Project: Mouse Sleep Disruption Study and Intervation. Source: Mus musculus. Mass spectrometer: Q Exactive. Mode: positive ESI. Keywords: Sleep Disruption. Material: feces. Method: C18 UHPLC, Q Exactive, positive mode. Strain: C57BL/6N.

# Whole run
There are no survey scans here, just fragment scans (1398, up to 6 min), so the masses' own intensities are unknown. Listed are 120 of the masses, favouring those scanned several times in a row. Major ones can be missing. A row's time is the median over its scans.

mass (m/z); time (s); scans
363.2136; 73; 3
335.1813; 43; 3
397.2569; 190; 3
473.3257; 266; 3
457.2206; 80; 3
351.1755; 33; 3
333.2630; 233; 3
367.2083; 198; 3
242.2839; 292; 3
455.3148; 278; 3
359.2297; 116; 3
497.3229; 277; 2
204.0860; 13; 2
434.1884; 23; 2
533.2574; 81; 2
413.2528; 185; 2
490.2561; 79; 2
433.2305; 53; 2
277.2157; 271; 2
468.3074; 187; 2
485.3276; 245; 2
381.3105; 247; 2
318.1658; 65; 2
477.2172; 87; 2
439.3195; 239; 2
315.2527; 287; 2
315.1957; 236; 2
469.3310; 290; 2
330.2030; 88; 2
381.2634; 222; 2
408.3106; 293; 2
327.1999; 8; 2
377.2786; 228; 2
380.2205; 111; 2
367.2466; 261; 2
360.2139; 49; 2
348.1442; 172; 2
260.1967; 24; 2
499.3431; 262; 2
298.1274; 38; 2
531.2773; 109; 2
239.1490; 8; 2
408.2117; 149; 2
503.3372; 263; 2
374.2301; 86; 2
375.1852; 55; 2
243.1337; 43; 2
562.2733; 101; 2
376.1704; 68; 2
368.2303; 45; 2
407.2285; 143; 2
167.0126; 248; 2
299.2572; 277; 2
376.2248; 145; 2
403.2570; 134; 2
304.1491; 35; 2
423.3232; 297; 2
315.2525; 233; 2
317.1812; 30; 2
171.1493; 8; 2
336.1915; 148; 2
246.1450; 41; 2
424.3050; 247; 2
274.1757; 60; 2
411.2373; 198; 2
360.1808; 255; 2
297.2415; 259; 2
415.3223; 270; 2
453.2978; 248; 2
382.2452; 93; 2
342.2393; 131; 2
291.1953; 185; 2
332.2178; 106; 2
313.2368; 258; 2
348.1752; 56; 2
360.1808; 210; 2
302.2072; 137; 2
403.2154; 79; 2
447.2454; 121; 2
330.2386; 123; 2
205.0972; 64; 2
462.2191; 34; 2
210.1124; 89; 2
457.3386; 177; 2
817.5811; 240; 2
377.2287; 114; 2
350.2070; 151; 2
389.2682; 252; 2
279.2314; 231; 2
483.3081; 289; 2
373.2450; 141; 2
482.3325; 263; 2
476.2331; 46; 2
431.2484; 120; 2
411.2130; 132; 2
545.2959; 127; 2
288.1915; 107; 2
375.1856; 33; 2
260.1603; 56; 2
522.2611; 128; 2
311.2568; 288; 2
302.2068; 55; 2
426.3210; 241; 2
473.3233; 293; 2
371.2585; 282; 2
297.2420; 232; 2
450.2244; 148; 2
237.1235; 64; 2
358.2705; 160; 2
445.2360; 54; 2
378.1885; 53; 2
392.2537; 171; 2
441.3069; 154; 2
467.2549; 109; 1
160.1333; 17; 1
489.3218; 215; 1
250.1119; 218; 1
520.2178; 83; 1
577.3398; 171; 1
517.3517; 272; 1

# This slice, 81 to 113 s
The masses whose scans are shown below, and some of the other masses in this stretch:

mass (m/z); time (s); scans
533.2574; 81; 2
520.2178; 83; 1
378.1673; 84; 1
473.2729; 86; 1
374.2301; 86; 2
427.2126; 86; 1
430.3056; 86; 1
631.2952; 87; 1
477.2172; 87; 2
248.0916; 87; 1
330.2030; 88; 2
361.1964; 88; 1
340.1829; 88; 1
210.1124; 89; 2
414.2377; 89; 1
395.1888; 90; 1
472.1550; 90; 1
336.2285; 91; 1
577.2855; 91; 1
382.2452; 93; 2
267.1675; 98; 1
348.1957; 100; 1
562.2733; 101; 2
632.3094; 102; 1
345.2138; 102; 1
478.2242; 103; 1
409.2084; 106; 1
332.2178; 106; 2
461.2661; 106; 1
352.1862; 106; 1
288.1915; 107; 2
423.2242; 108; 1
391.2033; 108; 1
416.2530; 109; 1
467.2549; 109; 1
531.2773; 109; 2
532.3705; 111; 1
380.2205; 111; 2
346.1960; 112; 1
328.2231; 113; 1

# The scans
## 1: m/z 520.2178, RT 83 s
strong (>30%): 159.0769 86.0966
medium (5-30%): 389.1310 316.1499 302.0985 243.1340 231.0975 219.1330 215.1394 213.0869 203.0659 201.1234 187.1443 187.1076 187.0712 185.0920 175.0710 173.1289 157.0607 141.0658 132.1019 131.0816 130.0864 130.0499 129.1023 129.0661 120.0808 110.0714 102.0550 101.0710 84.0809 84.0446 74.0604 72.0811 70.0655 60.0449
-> By mass alone: 157.0607 C6H9N2O3+, 141.0658 C6H9N2O2+, 131.0816 C5H11N2O2+, 130.0864 C6H12NO2+, 130.0499 C5H8NO3+, 129.0661 C5H9N2O2+, 102.0550 C4H8NO2+, 101.0710 C4H9N2O+, 86.0966 C5H12N+, 84.0809 C5H10N+, 84.0446 C4H6NO+, 74.0604 C3H8NO+, 72.0811 C4H10N+, 70.0655 C4H8N+, 60.0449 C2H6NO+. Often a marker: 86.0966 (leucine or isoleucine immonium), 84.0809 (lysine or pipecolate immonium), 84.0446 (glutamate or glutamine fragment); isomers are possible.

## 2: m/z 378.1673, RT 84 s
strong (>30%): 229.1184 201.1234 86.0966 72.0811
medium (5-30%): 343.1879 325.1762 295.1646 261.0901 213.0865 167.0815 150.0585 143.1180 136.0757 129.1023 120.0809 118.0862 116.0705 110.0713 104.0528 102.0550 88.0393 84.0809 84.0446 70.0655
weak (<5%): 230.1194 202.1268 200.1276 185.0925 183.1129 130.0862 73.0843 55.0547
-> Ion C15H28N3O6S+, likely [M+H]+ of C15H27N3O6S; structure open.
Annotated peaks: 55.0547: C4H7+ | 70.0655: C4H8N+ | 72.0811: C4H10N+ | 84.0446: C4H6NO+ | 84.0809: C5H10N+ | 86.0966: C5H12N+ | 88.0393: C3H6NO2+ | 102.0550: C4H8NO2+ | 104.0528: C4H10NS+ | 110.0713: C5H8N3+ | 116.0705: C5H10NO2+ | 118.0862: C5H12NO2+ | 130.0862: C6H12NO2+ | 136.0757: C8H10NO+ | 143.1180: C7H15N2O+ | 150.0585: C5H12NO2S+ | 167.0815: C8H11N2O2+ | 183.1129: C9H15N2O2+ | 185.0925: C8H13N2O3+ | 200.1276: C10H18NO3+ | 201.1234: C9H17N2O3+ | 213.0865: C9H13N2O4+ | 229.1184: C10H17N2O4+ | 261.0901: C10H17N2O4S+ | 295.1646: C15H23N2O4+
Ranked candidates for C15H27N3O6S [M+H]+: Val-Glu-Met, CSCCC(NC(=O)C(CCC(=O)O)NC(=O)C(N)C(C)C)C(=O)O (50%) | something else (50%)

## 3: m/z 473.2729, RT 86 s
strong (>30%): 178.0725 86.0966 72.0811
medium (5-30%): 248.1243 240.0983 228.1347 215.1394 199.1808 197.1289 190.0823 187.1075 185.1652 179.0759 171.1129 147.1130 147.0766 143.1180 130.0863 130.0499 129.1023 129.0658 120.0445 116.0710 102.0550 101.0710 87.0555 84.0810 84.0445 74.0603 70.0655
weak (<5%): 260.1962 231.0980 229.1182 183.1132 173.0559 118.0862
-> Best ion formula, uncertain: C20H37N6O7+.
Annotated peaks: 70.0655: C4H8N+ | 72.0811: C4H10N+ | 74.0603: C3H8NO+ | 84.0445: C4H6NO+ | 84.0810: C5H10N+ | 86.0966: C5H12N+ | 87.0555: C3H7N2O+ | 101.0710: C4H9N2O+ | 102.0550: C4H8NO2+ | 116.0710: C5H10NO2+ | 118.0862: C5H12NO2+ | 120.0445: C7H6NO+ | 129.0658: C5H9N2O2+ | 130.0499: C5H8NO3+ | 130.0863: C6H12NO2+ | 143.1180: C7H15N2O+ | 147.0766: C5H11N2O3+ | 147.1130: C6H15N2O2+ | 171.1129: C8H15N2O2+ | 173.0559: C6H9N2O4+ | 178.0725: C7H8N5O+ | 183.1132: C9H15N2O2+ | 185.1652: C10H21N2O+ | 187.1075: C8H15N2O3+ | 190.0823: C6H12N3O4+ | 197.1289: C10H17N2O2+ | 199.1808: C11H23N2O+ | 215.1394: C10H19N2O3+ | 228.1347: C10H18N3O3+ | 229.1182: C10H17N2O4+ | 240.0983: C10H14N3O4+ | 248.1243: C9H18N3O5+ | 260.1962: C12H26N3O3+

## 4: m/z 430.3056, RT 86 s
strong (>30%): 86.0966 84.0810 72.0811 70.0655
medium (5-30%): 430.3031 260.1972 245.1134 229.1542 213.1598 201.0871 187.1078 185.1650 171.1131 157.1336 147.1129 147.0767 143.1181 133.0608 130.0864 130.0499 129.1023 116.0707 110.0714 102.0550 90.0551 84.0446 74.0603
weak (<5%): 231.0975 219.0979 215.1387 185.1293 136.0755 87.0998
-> Ion C20H40N5O5+, likely [M+H]+ of C20H39N5O5; structure open. Class: Polypeptides.
Annotated peaks: 70.0655: C4H8N+ | 72.0811: C4H10N+ | 74.0603: C3H8NO+ | 84.0446: C4H6NO+ | 84.0810: C5H10N+ | 86.0966: C5H12N+ | 90.0551: C3H8NO2+ | 102.0550: C4H8NO2+ | 110.0714: C5H8N3+ | 116.0707: C5H10NO2+ | 130.0499: C5H8NO3+ | 130.0864: C6H12NO2+ | 133.0608: C4H9N2O3+ | 136.0755: C8H10NO+ | 143.1181: C7H15N2O+ | 147.0767: C5H11N2O3+ | 147.1129: C6H15N2O2+ | 157.1336: C8H17N2O+ | 171.1131: C8H15N2O2+ | 185.1293: C9H17N2O2+ | 185.1650: C10H21N2O+ | 187.1078: C8H15N2O3+ | 201.0871: C8H13N2O4+ | 213.1598: C11H21N2O2+ | 215.1387: C10H19N2O3+ | 219.0979: C8H15N2O5+ | 229.1542: C11H21N2O3+ | 231.0975: C9H15N2O5+ | 245.1134: C10H17N2O5+ | 260.1972: C12H26N3O3+ | 430.3031: C20H40N5O5+ (precursor)

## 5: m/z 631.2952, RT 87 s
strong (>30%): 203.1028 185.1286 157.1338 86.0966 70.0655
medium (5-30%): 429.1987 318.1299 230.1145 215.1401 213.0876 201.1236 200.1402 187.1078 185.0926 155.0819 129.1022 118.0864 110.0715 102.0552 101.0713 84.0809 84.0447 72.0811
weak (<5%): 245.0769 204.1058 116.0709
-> By mass alone: 157.1338 C8H17N2O+, 118.0864 C5H12NO2+, 102.0552 C4H8NO2+, 101.0713 C4H9N2O+, 86.0966 C5H12N+, 84.0809 C5H10N+, 84.0447 C4H6NO+, 72.0811 C4H10N+, 70.0655 C4H8N+. Often a marker: 86.0966 (leucine or isoleucine immonium), 70.0655 (proline immonium); isomers are possible.

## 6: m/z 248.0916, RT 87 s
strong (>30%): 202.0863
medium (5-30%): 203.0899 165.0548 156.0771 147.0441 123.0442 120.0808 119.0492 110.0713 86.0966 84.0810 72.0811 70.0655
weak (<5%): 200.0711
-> Ion C13H14NO4+, likely [M+H]+ of C13H13NO4; structure open.
Annotated peaks: 70.0655: C4H8N+ | 84.0810: C5H10N+ | 119.0492: C8H7O+ | 123.0442: C7H7O2+ | 147.0441: C9H7O2+ | 165.0548: C9H9O3+ (loss of C4H5NO) | 200.0711: C12H10NO2+ (loss of CH4O2) | 202.0863: C12H12NO2+ (loss of CH2O2)
Ranked candidates for C13H13NO4 [M+H]+: 2-(but-2-ynoylamino)-3-(4-hydroxyphenyl)propanoic acid, CC#CC(=O)NC(Cc1ccc(O)cc1)C(=O)O (40%) | something else (60%)

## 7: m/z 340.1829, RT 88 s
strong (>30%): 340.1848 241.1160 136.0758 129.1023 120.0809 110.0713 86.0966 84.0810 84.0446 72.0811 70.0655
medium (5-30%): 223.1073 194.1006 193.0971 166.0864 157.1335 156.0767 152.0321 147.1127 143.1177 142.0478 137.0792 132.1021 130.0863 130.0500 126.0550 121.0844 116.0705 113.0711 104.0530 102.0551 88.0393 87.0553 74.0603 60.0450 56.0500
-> Ion C14H27N3NaO5+, likely [M+Na]+ of C14H27N3O5; structure open.
Annotated peaks: 56.0500: C3H6N+ | 60.0450: C2H6NO+ | 70.0655: C4H8N+ | 72.0811: C4H10N+ | 74.0603: C3H8NO+ | 84.0446: C4H6NO+ | 84.0810: C5H10N+ | 86.0966: C5H12N+ | 87.0553: C3H7N2O+ | 88.0393: C3H6NO2+ | 102.0551: C4H8NO2+ | 110.0713: C5H8N3+ | 113.0711: C5H9N2O+ | 116.0705: C5H10NO2+ | 126.0550: C6H8NO2+ | 130.0500: C5H8NO3+ | 130.0863: C6H12NO2+ | 132.1021: C6H14NO2+ | 136.0758: C8H10NO+ | 142.0478: C4H9NNaO3+ | 143.1177: C7H15N2O+ | 147.1127: C6H15N2O2+ | 152.0321: C5H7NNaO3+ | 156.0767: C6H10N3O2+ | 157.1335: C8H17N2O+ | 166.0864: C9H12NO2+ | 223.1073: C11H15N2O3+ | 241.1160: C9H18N2NaO4+ (loss of C5H9NO) | 340.1848: C14H27N3NaO5+ (precursor)

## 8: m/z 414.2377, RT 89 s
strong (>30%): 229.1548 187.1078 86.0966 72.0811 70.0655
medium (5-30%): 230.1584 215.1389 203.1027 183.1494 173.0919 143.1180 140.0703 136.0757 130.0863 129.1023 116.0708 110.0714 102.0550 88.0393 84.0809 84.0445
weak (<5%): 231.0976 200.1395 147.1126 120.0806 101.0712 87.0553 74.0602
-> Ion C18H32N5O6+, likely [M+H]+ of C18H31N5O6; structure open.
Annotated peaks: 70.0655: C4H8N+ | 72.0811: C4H10N+ | 74.0602: C3H8NO+ | 84.0445: C4H6NO+ | 84.0809: C5H10N+ | 86.0966: C5H12N+ | 87.0553: C3H7N2O+ | 88.0393: C3H6NO2+ | 101.0712: C4H9N2O+ | 102.0550: C4H8NO2+ | 110.0714: C5H8N3+ | 116.0708: C5H10NO2+ | 130.0863: C6H12NO2+ | 136.0757: C8H10NO+ | 140.0703: C7H10NO2+ | 143.1180: C7H15N2O+ | 147.1126: C6H15N2O2+ | 173.0919: C7H13N2O3+ | 183.1494: C10H19N2O+ | 187.1078: C8H15N2O3+ | 200.1395: C9H18N3O2+ | 203.1027: C8H15N2O4+ | 215.1389: C10H19N2O3+ | 229.1548: C11H21N2O3+ | 231.0976: C9H15N2O5+

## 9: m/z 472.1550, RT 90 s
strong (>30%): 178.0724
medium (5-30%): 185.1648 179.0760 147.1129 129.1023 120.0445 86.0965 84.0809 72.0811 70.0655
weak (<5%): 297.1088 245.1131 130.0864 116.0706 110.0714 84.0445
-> Tentatively 10-Formyldihydrofolate, Nc1nc2c(c(=O)[nH]1)N=C(CN(C=O)c1ccc(C(=O)NC(CCC(=O)O)C(=O)O)cc1)CN2 (C20H21N7O7, [M+H]+). Class: Carboxylic acids and derivatives.
Annotated peaks: 70.0655: C4H8N+ | 72.0811: C4H10N+ | 84.0445: C4H6NO+ | 84.0809: C5H10N+ | 86.0965: C5H12N+ | 110.0714: C5H8N3+ | 116.0706: C5H10NO2+ | 120.0445: C7H6NO+ | 130.0864: C6H12NO2+ | 147.1129: C6H15N2O2+ | 178.0724: C7H8N5O+ | 245.1131: C10H17N2O5+
Ranked candidates for C20H21N7O7 [M+H]+: 10-Formyldihydrofolate, Nc1nc2c(c(=O)[nH]1)N=C(CN(C=O)c1ccc(C(=O)NC(CCC(=O)O)C(=O)O)cc1)CN2 (65%) | Nc1nc2c(c(=O)[nH]1)N=C(CNc1ccc(C(=O)NC(CCC(=O)OC=O)C(=O)O)cc1)CN2 (7%) | Nc1nc2c(c(=O)[nH]1)N(C=O)C(CNc1ccc(C(=O)NC(CCC(=O)O)C(=O)O)cc1)C=N2 (5%) | Nc1nc2c(c(=O)[nH]1)N=C(CNc1ccc(C(=O)N(C=O)C(CCC(=O)O)C(=O)O)cc1)CN2 (4%) | something else (19%)

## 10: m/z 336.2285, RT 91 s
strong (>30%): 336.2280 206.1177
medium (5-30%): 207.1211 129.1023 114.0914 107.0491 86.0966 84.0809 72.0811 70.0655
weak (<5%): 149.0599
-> Ion C18H30N3O3+, likely [M+H]+ of C18H29N3O3; structure open.
Annotated peaks: 70.0655: C4H8N+ | 72.0811: C4H10N+ | 84.0809: C5H10N+ | 86.0966: C5H12N+ | 107.0491: C7H7O+ | 114.0914: C6H12NO+ | 149.0599: C9H9O2+ | 206.1177: C12H16NO2+ | 336.2280: C18H30N3O3+ (precursor)
Ranked candidates for C18H29N3O3 [M+H]+: CC(=O)NCCCCNCCCNC(=O)CCc1ccc(O)cc1 (in silico) (15%) | CC(=O)NCCCNCCCCNC(=O)CCc1ccc(O)cc1 (in silico) (3%) | something else (82%)

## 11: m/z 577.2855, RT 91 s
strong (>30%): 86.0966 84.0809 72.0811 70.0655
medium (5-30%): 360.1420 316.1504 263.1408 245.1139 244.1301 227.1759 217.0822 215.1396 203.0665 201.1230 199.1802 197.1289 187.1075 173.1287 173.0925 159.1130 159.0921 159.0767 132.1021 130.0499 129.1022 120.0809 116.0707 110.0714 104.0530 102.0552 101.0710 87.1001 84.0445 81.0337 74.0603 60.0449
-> Best ion formula, uncertain: C23H41N6O11+. Another ion of the same compound would help confirm this.
Annotated peaks: 60.0449: C2H6NO+ | 70.0655: C4H8N+ | 72.0811: C4H10N+ | 74.0603: C3H8NO+ | 81.0337: C5H5O+ | 84.0445: C4H6NO+ | 84.0809: C5H10N+ | 86.0966: C5H12N+ | 101.0710: C4H9N2O+ | 102.0552: C4H8NO2+ | 110.0714: C5H8N3+ | 116.0707: C5H10NO2+ | 130.0499: C5H8NO3+ | 132.1021: C6H14NO2+ | 159.0767: C6H11N2O3+ | 159.0921: C10H11N2+ | 159.1130: C7H15N2O2+ | 173.0925: C7H13N2O3+ | 173.1287: C8H17N2O2+ | 187.1075: C8H15N2O3+ | 197.1289: C10H17N2O2+ | 199.1802: C11H23N2O+ | 201.1230: C9H17N2O3+ | 215.1396: C10H19N2O3+ | 227.1759: C12H23N2O2+ | 244.1301: C10H18N3O4+ | 316.1504: C13H22N3O6+

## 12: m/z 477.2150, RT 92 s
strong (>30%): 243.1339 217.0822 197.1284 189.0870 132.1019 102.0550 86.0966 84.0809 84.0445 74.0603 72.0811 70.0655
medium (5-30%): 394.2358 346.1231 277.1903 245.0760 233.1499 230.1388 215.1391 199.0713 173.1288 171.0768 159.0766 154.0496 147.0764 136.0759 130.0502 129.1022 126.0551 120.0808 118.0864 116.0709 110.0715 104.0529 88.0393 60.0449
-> Best ion formula, uncertain: C19H33N4O10+.
Annotated peaks: 60.0449: C2H6NO+ | 70.0655: C4H8N+ | 72.0811: C4H10N+ | 74.0603: C3H8NO+ | 84.0445: C4H6NO+ | 84.0809: C5H10N+ | 86.0966: C5H12N+ | 88.0393: C3H6NO2+ | 102.0550: C4H8NO2+ | 110.0715: C5H8N3+ | 116.0709: C5H10NO2+ | 118.0864: C5H12NO2+ | 126.0551: C6H8NO2+ | 130.0502: C5H8NO3+ | 132.1019: C6H14NO2+ | 136.0759: C8H10NO+ | 147.0764: C5H11N2O3+ | 154.0496: C7H8NO3+ | 159.0766: C6H11N2O3+ | 171.0768: C7H11N2O3+ | 173.1288: C8H17N2O2+ | 189.0870: C7H13N2O4+ | 197.1284: C10H17N2O2+ | 199.0713: C8H11N2O4+ | 215.1391: C10H19N2O3+ | 217.0822: C8H13N2O5+ | 230.1388: C11H20NO4+ | 233.1499: C10H21N2O4+ | 243.1339: C11H19N2O4+ | 245.0760: C9H13N2O6+ | 277.1903: C16H25N2O2+ | 346.1231: C13H20N3O8+

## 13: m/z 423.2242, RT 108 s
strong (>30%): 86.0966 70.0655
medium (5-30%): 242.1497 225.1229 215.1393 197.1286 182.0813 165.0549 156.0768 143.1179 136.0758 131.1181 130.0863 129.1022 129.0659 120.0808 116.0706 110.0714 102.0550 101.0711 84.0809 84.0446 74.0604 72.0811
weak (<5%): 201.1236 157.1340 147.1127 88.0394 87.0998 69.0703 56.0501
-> Tentatively Ile-Gln-Tyr, CCC(C)C(N)C(=O)NC(CCC(N)=O)C(=O)NC(Cc1ccc(O)cc1)C(=O)O or a related isomer (C20H30N4O6, [M+H]+).
Annotated peaks: 56.0501: C3H6N+ | 69.0703: C5H9+ | 70.0655: C4H8N+ | 72.0811: C4H10N+ | 74.0604: C3H8NO+ | 84.0446: C4H6NO+ | 84.0809: C5H10N+ | 86.0966: C5H12N+ | 88.0394: C3H6NO2+ | 101.0711: C4H9N2O+ | 102.0550: C4H8NO2+ | 110.0714: C5H8N3+ | 116.0706: C5H10NO2+ | 129.0659: C5H9N2O2+ | 130.0863: C6H12NO2+ | 131.1181: C6H15N2O+ | 136.0758: C8H10NO+ | 143.1179: C7H15N2O+ | 147.1127: C6H15N2O2+ | 156.0768: C6H10N3O2+ | 157.1340: C8H17N2O+ | 165.0549: C9H9O3+ | 182.0813: C9H12NO3+ | 197.1286: C10H17N2O2+ | 201.1236: C9H17N2O3+ | 215.1393: C10H19N2O3+ | 225.1229: C11H17N2O3+ | 242.1497: C11H20N3O3+
Ranked candidates for C20H30N4O6 [M+H]+: Ile-Gln-Tyr, CCC(C)C(N)C(=O)NC(CCC(N)=O)C(=O)NC(Cc1ccc(O)cc1)C(=O)O (22%) | Leu-Gln-Tyr, CC(C)CC(N)C(=O)NC(CCC(N)=O)C(=O)NC(Cc1ccc(O)cc1)C(=O)O (4%) | something else (74%)

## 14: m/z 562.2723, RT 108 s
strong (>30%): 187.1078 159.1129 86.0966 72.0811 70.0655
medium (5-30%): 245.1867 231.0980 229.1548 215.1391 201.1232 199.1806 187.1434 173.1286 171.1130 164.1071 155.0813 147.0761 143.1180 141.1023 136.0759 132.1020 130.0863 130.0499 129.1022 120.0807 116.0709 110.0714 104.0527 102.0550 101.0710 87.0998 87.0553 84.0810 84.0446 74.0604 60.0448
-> Best ion formula, uncertain: C23H40N5O11+.
Annotated peaks: 60.0448: C2H6NO+ | 70.0655: C4H8N+ | 72.0811: C4H10N+ | 74.0604: C3H8NO+ | 84.0446: C4H6NO+ | 84.0810: C5H10N+ | 86.0966: C5H12N+ | 87.0553: C3H7N2O+ | 101.0710: C4H9N2O+ | 102.0550: C4H8NO2+ | 110.0714: C5H8N3+ | 116.0709: C5H10NO2+ | 130.0499: C5H8NO3+ | 130.0863: C6H12NO2+ | 132.1020: C6H14NO2+ | 136.0759: C8H10NO+ | 141.1023: C7H13N2O+ | 143.1180: C7H15N2O+ | 147.0761: C5H11N2O3+ | 155.0813: C7H11N2O2+ | 159.1129: C7H15N2O2+ | 164.1071: C10H14NO+ | 171.1130: C8H15N2O2+ | 173.1286: C8H17N2O2+ | 187.1078: C8H15N2O3+ | 187.1434: C9H19N2O2+ | 199.1806: C11H23N2O+ | 201.1232: C9H17N2O3+ | 215.1391: C10H19N2O3+ | 229.1548: C11H21N2O3+ | 231.0980: C9H15N2O5+ | 245.1867: C12H25N2O3+

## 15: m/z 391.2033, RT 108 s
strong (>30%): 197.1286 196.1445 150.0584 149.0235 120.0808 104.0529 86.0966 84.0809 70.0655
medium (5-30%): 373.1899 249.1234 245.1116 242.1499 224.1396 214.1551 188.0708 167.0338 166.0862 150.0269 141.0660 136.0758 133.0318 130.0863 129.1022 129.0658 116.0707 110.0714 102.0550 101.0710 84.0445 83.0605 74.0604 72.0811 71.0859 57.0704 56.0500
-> By mass alone: 141.0660 C6H9N2O2+, 129.0658 C5H9N2O2+, 116.0707 C5H10NO2+, 102.0550 C4H8NO2+, 101.0710 C4H9N2O+, 86.0966 C5H12N+, 84.0809 C5H10N+, 84.0445 C4H6NO+, 83.0605 C4H7N2+, 74.0604 C3H8NO+, 72.0811 C4H10N+, 71.0859 C5H11+, 70.0655 C4H8N+, 57.0704 C4H9+, 56.0500 C3H6N+. Often a marker: 86.0966 (leucine or isoleucine immonium), 84.0809 (lysine or pipecolate immonium), 84.0445 (glutamate or glutamine fragment); isomers are possible.

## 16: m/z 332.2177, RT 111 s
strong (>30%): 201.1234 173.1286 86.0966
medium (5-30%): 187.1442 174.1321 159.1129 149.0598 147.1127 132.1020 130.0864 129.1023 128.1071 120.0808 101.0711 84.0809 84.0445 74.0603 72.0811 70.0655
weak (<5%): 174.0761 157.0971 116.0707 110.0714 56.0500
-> Ion C15H30N3O5+, likely [M+H]+ of C15H29N3O5; structure open.
Annotated peaks: 56.0500: C3H6N+ | 70.0655: C4H8N+ | 72.0811: C4H10N+ | 74.0603: C3H8NO+ | 84.0445: C4H6NO+ | 84.0809: C5H10N+ | 86.0966: C5H12N+ | 101.0711: C4H9N2O+ | 110.0714: C5H8N3+ | 116.0707: C5H10NO2+ | 128.1071: C7H14NO+ | 130.0864: C6H12NO2+ | 132.1020: C6H14NO2+ | 147.1127: C6H15N2O2+ | 149.0598: C9H9O2+ | 157.0971: C7H13N2O2+ | 159.1129: C7H15N2O2+ | 173.1286: C8H17N2O2+ | 174.0761: C7H12NO4+ | 187.1442: C9H19N2O2+ | 201.1234: C9H17N2O3+
Ranked candidates for C15H29N3O5 [M+H]+: Thr-Val-Leu, CC(C)CC(NC(=O)C(NC(=O)C(N)C(C)O)C(C)C)C(=O)O (20%) | Thr-Val-Ile, CCC(C)C(NC(=O)C(NC(=O)C(N)C(C)O)C(C)C)C(=O)O (14%) | something else (66%)

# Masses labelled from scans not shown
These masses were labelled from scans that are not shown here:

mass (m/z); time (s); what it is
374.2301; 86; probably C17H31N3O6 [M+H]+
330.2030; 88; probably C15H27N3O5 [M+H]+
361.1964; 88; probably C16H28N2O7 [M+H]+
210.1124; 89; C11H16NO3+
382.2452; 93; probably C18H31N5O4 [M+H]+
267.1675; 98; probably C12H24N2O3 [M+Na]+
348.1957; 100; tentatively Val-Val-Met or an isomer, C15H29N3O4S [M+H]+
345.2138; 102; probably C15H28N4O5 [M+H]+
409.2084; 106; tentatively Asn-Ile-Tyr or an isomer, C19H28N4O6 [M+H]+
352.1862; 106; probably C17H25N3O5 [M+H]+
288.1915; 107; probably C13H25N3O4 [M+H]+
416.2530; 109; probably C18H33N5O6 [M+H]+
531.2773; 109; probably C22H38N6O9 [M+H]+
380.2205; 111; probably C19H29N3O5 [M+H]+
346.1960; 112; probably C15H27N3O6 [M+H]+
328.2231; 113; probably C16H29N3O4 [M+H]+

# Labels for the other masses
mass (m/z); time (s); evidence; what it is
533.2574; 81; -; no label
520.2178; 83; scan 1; no label
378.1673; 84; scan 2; probably C15H27N3O6S [M+H]+
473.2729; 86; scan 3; tentatively C20H37N6O7+
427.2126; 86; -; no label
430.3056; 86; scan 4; probably C20H39N5O5 [M+H]+
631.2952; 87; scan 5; no label
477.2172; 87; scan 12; tentatively C19H33N4O10+
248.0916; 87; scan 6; probably C13H13NO4 [M+H]+
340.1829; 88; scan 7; probably C14H27N3O5 [M+Na]+
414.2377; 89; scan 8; probably C18H31N5O6 [M+H]+
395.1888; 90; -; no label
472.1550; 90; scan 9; tentatively 10-Formyldihydrofolate, C20H21N7O7 [M+H]+
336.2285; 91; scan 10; probably C18H29N3O3 [M+H]+
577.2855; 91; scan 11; tentatively C23H41N6O11+
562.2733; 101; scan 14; tentatively C23H40N5O11+
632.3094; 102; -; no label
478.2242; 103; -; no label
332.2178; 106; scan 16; probably C15H29N3O5 [M+H]+
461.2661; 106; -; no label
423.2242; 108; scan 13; tentatively Ile-Gln-Tyr or an isomer, C20H30N4O6 [M+H]+
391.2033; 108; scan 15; no label
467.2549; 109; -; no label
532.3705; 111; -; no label